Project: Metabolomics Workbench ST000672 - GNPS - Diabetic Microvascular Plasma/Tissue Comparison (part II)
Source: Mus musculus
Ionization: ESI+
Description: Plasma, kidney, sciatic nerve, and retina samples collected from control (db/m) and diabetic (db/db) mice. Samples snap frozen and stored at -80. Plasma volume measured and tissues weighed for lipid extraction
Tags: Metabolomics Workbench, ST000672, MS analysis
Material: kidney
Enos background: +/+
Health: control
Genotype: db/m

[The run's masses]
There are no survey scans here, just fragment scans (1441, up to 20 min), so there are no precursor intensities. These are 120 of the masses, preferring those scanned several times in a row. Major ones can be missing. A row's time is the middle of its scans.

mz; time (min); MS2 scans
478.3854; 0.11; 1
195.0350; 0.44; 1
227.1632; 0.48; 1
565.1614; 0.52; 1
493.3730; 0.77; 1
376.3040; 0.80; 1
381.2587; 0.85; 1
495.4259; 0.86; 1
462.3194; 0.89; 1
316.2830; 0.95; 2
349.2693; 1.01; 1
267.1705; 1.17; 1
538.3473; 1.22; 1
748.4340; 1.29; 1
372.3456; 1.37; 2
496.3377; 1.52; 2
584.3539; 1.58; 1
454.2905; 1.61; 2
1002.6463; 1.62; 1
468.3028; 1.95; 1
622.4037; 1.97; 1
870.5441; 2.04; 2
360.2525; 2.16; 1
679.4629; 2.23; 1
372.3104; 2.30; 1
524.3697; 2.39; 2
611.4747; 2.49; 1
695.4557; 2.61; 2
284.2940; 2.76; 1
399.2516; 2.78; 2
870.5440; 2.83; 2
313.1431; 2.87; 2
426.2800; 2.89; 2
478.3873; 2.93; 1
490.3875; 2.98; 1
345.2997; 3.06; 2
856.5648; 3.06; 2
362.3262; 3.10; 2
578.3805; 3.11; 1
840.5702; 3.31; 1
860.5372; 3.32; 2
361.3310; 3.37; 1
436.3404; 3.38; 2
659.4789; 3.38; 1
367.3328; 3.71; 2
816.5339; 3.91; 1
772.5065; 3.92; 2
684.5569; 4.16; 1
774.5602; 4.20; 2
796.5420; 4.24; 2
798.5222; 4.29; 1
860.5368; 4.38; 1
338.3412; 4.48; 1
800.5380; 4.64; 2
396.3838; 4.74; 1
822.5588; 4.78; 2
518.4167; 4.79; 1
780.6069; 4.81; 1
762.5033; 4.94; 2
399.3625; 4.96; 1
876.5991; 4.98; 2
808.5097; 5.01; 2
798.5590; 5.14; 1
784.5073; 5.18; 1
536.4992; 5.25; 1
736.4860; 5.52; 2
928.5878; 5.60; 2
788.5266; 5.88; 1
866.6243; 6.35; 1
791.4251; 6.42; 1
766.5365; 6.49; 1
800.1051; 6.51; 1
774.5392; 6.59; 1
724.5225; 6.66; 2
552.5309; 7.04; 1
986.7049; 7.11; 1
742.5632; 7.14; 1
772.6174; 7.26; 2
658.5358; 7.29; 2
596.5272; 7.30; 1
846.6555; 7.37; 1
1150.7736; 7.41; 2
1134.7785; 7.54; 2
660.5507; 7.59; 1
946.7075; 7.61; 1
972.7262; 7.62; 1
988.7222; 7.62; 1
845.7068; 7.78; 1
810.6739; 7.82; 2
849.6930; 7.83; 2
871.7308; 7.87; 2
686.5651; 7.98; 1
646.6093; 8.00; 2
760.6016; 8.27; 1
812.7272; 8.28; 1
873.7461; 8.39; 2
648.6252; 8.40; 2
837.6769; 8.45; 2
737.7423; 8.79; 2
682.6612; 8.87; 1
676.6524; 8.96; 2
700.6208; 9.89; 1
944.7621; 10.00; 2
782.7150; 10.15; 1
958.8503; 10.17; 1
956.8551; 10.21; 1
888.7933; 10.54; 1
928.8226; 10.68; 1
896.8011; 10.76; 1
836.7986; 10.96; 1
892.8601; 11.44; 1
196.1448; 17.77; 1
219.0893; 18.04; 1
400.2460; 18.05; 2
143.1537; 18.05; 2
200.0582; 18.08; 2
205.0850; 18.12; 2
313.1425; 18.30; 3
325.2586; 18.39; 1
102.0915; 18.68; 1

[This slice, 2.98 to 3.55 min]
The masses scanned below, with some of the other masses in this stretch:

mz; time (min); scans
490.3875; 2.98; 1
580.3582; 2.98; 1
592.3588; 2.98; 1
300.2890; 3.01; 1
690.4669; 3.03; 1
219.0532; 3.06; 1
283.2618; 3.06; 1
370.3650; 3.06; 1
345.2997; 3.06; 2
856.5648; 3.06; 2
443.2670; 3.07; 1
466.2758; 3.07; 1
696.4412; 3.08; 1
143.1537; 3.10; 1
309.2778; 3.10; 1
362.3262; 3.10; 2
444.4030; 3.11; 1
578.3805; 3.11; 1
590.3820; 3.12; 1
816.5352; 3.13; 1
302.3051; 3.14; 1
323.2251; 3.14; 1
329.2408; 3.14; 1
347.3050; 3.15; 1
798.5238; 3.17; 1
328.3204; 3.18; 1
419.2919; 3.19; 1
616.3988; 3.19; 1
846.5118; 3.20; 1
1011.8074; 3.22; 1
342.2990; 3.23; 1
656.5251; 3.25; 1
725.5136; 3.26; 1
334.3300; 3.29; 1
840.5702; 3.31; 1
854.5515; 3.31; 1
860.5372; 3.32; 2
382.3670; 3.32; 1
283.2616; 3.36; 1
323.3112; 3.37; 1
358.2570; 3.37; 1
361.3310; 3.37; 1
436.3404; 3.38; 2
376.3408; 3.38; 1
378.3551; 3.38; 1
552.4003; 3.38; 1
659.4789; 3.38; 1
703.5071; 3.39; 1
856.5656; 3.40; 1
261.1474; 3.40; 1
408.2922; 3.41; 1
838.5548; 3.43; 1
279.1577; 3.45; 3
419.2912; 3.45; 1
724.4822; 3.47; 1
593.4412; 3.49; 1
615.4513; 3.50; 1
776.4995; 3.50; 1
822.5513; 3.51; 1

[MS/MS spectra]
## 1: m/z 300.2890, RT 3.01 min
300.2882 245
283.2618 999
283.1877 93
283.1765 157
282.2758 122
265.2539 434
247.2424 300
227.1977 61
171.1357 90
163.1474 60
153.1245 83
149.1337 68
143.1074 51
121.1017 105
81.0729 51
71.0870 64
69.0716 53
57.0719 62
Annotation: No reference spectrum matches. Formula candidates: C18H38NO2+, score 0.90. The first would be C18H37NO2 as [M+H]+. Under C18H38NO2+: peaks explained: 283.2618 C18H35O2+, 265.2539 C18H33O+, 247.2424 C18H31+, 163.1474 C12H19+, 149.1337 C11H17+, 143.1074 C8H15O2+, 121.1017 C9H13+. Mass differences fit H2O + NH3 to 265.2539.

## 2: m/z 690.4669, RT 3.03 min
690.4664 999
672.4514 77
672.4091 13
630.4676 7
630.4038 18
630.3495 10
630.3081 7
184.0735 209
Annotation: Best ion formula, uncertain: C36H69NO9P+. Estimated probability 0.61.

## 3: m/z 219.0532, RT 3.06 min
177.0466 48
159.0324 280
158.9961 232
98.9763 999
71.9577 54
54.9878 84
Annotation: Likely metal adduct ion. Estimated probability 0.60.

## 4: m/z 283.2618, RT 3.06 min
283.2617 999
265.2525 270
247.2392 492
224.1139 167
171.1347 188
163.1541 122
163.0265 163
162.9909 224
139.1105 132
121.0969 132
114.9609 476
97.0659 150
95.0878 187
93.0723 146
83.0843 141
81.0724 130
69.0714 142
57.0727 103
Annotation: The ion is C18H35O2+.

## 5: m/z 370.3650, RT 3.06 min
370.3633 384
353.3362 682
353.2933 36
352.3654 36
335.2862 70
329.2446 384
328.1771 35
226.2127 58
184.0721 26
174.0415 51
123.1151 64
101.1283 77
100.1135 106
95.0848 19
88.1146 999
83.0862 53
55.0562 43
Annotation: Best ion formula, uncertain: C23H48NO2+. This scan alone may not settle the call.

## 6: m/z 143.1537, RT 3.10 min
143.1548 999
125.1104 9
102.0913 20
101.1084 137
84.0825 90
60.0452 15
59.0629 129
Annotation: Ion C8H19N2+, likely [M+H]+ of C8H18N2; structure open.

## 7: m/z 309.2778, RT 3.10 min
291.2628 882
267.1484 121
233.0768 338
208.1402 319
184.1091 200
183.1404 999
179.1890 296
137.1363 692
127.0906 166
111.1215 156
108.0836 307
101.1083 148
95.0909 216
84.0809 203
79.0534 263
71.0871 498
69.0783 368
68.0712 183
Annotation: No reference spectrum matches. No confident formula. Small ions: 101.1083 C5H13N2+, 84.0809 C5H10N+. Possible markers: 84.0809 (lysine or pipecolate immonium).

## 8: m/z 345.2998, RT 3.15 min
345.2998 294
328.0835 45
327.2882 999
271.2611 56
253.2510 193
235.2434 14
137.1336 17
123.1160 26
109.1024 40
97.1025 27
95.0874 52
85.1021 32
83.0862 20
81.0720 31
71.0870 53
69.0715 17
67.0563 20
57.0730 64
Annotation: The ion is C20H41O4+. Estimated probability 1.00. Class: Glycerolipids.
Annotated peaks: m/z 345.2998 C20H41O4+ precursor | m/z 327.2882 C20H39O3+ (loss of H2O) | m/z 271.2611 C17H35O2+ (loss of C3H6O2) | m/z 253.2510 C17H33O+ (loss of C3H8O3)

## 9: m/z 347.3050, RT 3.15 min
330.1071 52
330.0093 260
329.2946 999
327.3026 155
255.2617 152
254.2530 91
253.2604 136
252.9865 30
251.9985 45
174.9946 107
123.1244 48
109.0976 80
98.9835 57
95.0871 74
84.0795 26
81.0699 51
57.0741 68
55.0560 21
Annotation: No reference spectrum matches. Formula candidates: C22H39N2O+, score 0.44. Mass differences fit H2O to 329.2946, HF to 327.3026. Small ions: 81.0699 C6H9+.

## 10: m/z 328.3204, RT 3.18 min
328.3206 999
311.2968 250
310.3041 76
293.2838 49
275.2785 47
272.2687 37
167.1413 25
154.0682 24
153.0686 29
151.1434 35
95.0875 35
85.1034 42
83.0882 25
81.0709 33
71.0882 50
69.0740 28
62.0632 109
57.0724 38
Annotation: The ion is C20H42NO2+.

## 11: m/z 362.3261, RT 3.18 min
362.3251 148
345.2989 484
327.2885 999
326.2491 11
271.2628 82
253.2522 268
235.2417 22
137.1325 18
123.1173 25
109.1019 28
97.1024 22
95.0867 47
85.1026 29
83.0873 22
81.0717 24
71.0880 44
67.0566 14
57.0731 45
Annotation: Probably MG 17:0, C20H40O4, as [M+NH4]+. Estimated probability 0.83.
Annotated peaks: m/z 362.3251 C20H44NO4+ precursor | m/z 345.2989 C20H41O4+ (loss of NH3) | m/z 327.2885 C20H39O3+ (loss of H2O + NH3) | m/z 271.2628 C17H35O2+ (loss of C3H9NO2) | m/z 253.2522 C17H33O+ | m/z 95.0867 C7H11+

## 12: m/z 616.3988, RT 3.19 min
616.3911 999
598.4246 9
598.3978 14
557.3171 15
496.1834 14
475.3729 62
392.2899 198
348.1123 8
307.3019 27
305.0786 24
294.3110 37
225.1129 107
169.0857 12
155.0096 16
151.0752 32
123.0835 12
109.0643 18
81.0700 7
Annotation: Best ion formula, uncertain: C32H59NO8P+.
Annotated peaks: m/z 616.3911 C32H59NO8P+ precursor | m/z 392.2899 C20H43NO4P+ | m/z 307.3019 C21H39O+ | m/z 225.1129 C12H17O4+ | m/z 169.0857 C9H13O3+ | m/z 155.0096 C3H8O5P+ | m/z 151.0752 C9H11O2+ | m/z 109.0643 C7H9O+

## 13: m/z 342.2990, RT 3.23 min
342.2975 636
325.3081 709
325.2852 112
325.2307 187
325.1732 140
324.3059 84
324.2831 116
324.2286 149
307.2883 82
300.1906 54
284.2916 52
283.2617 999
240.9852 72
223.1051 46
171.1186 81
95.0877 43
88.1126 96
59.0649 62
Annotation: Best ion formula, uncertain: C20H40NO3+. This scan alone may not settle the call.

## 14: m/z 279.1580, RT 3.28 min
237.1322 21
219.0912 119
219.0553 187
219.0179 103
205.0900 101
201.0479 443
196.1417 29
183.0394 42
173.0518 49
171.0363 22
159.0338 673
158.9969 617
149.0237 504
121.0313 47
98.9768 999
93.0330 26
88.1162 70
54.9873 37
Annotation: Best ion formula, uncertain: C16H23O4+. May be an in-source fragment. Some main peaks are unassigned, so the spectrum may be mixed.

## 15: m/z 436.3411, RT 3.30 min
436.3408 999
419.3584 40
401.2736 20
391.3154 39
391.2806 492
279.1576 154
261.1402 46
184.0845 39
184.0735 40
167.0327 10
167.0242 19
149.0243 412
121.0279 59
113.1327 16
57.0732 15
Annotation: Ion C26H46NO4+, likely [M+NH4]+ of C26H42O4; structure open. Estimated probability 0.91. Class: Benzene and substituted derivatives.
Annotated peaks: m/z 436.3408 C26H46NO4+ precursor | m/z 391.2806 C24H39O4+ (loss of C2H7N) | m/z 279.1576 C16H23O4+ | m/z 149.0243 C8H5O3+ | m/z 121.0279 C7H5O2+

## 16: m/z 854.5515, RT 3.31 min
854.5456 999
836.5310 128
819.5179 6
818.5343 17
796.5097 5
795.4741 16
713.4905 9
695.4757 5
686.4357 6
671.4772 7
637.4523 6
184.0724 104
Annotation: Best ion formula, uncertain: C46H81NO11P+. Estimated probability 0.58.
Annotated peaks: m/z 854.5456 C46H81NO11P+ precursor | m/z 819.5179 C46H76O10P+ (loss of H2O + NH3) | m/z 818.5343 C46H77NO9P+ (loss of 2 H2O) | m/z 795.4741 C43H72O11P+ (loss of C3H9N) | m/z 686.4357 C36H65NO9P+

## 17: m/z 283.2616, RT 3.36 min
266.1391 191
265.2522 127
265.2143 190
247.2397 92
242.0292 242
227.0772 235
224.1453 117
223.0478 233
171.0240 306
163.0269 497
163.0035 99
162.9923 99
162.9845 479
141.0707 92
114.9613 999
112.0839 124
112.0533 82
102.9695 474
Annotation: Best ion formula, uncertain: C18H35O2+. This scan alone may not settle the call. Some main peaks are unassigned, so the spectrum may be mixed.

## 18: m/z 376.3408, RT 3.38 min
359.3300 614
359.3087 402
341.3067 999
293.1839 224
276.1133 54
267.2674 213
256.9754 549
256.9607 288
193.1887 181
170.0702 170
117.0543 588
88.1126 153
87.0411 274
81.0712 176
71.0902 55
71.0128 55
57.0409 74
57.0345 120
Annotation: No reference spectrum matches. No confident formula. Mass differences fit H2O + NH3 to 341.3067. Small ions: 117.0543 C5H9O3+, 88.1126 C5H14N+, 81.0712 C6H9+, 71.0128 C3H3O2+, 57.0345 C3H5O+.

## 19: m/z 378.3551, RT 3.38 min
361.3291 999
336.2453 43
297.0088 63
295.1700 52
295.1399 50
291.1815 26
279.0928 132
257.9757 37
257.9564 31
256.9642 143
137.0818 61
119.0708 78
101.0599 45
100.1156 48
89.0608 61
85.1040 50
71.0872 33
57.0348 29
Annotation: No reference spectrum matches. No confident formula. Mass differences fit NH3 to 361.3291. Small ions: 89.0608 C4H9O2+.

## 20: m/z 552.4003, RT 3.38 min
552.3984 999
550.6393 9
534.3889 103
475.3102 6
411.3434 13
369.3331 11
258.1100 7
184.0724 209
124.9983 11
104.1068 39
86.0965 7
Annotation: lysophosphatidylcholine; LPC 20:0; C28H58NO7P; [M+H]+.
Annotated peaks: m/z 552.3984 C28H59NO7P+ precursor | m/z 534.3889 C28H57NO6P+ (loss of H2O) | m/z 411.3434 C25H47O4+ | m/z 369.3331 C23H45O3+ | m/z 124.9983 C2H6O4P+ | m/z 104.1068 C5H14NO+

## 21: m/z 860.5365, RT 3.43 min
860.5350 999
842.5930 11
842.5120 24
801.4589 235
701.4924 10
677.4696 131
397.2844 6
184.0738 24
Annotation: Probably PC 38:6;O2, C46H80NO10P, as [M+Na]+. Estimated probability 0.73.
Annotated peaks: m/z 860.5350 C46H80NNaO10P+ precursor | m/z 801.4589 C43H71NaO10P+ (loss of C3H9N)

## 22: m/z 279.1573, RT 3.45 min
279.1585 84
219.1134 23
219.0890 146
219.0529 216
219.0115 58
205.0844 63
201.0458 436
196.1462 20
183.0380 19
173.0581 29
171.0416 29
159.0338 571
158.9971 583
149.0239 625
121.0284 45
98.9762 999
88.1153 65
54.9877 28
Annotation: Best ion formula, uncertain: C16H23O4+. May be an in-source fragment. Some main peaks are unassigned, so the spectrum may be mixed.

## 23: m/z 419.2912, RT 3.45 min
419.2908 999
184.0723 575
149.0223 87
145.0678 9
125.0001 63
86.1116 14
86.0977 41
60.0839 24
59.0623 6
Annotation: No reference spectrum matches. Formula candidates: C21H43N2O4S+, score 0.10. Small ions: 86.0977 C5H12N+.

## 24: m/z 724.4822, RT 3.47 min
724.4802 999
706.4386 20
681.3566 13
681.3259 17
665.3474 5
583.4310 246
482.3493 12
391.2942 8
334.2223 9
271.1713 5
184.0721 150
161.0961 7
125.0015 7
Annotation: [M+H]+ of PC 32:5, C40H70NO8P (rule-based lipid annotation).

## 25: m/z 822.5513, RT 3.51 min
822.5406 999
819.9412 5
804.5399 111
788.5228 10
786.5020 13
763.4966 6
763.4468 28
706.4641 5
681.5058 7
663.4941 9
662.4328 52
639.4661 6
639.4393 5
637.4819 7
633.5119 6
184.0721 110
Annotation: Best ion formula, uncertain: C46H81NO9P+. Estimated probability 0.82.
Annotated peaks: m/z 788.5228 C45H75NO8P+ | m/z 763.4966 C43H72O9P+ (loss of C3H9N) | m/z 706.4641 C43H65NO5P+ | m/z 662.4328 C34H65NO9P+ | m/z 639.4661 C40H63O6+ | m/z 639.4393 C36H64O7P+

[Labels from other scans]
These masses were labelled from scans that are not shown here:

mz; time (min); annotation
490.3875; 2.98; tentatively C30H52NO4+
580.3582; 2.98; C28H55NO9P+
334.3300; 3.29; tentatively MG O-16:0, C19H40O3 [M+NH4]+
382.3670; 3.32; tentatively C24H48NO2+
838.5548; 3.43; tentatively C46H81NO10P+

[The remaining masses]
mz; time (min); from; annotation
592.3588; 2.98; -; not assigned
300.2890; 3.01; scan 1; not assigned
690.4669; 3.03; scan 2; tentatively C36H69NO9P+
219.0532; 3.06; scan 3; probably a metal adduct ion
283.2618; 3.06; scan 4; probably C18H35O2+
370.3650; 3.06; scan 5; tentatively C23H48NO2+
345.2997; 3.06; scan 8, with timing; probably [M+H]+ of the molecule that gives 362.3262 (likely MG 17:0)
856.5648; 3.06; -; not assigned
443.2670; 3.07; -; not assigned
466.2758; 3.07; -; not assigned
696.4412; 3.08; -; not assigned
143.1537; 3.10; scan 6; probably C8H18N2 [M+H]+
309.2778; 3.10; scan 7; not assigned
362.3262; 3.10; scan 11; likely MG 17:0, C20H40O4 [M+NH4]+
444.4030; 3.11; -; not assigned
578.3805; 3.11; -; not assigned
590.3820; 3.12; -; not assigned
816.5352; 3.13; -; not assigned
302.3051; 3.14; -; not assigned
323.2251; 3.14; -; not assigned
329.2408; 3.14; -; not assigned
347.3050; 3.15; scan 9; not assigned
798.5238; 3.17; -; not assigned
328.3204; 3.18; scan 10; probably C20H42NO2+
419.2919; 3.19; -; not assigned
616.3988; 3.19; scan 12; tentatively C32H59NO8P+
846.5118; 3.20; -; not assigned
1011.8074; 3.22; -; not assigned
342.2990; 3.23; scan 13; tentatively C20H40NO3+
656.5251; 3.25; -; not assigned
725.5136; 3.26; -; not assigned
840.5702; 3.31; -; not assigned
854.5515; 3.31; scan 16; tentatively C46H81NO11P+
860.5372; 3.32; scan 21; likely PC 38:6;O2, C46H80NO10P [M+Na]+
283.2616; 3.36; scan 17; tentatively C18H35O2+ (the spectrum may be mixed)
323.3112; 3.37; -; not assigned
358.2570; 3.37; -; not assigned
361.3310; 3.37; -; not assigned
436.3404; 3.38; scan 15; probably C26H42O4 [M+NH4]+
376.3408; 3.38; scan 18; not assigned
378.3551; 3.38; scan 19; not assigned
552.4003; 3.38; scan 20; LPC 20:0, C28H58NO7P [M+H]+
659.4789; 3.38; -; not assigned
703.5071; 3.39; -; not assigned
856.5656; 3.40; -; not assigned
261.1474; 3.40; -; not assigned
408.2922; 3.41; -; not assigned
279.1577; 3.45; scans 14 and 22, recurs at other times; tentatively C16H23O4+ (the spectrum may be mixed) (perhaps background, or a peak's tail)
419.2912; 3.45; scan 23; not assigned
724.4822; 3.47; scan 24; PC 32:5, C40H70NO8P [M+H]+
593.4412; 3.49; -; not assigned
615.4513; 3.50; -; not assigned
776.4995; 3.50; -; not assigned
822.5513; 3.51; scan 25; tentatively C46H81NO9P+

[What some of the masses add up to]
- At 3.10 min, 2 masses probably come from one molecule, likely MG 17:0 (C20H40O4): 362.3262 [M+NH4]+ and 345.2997 [M+H]+.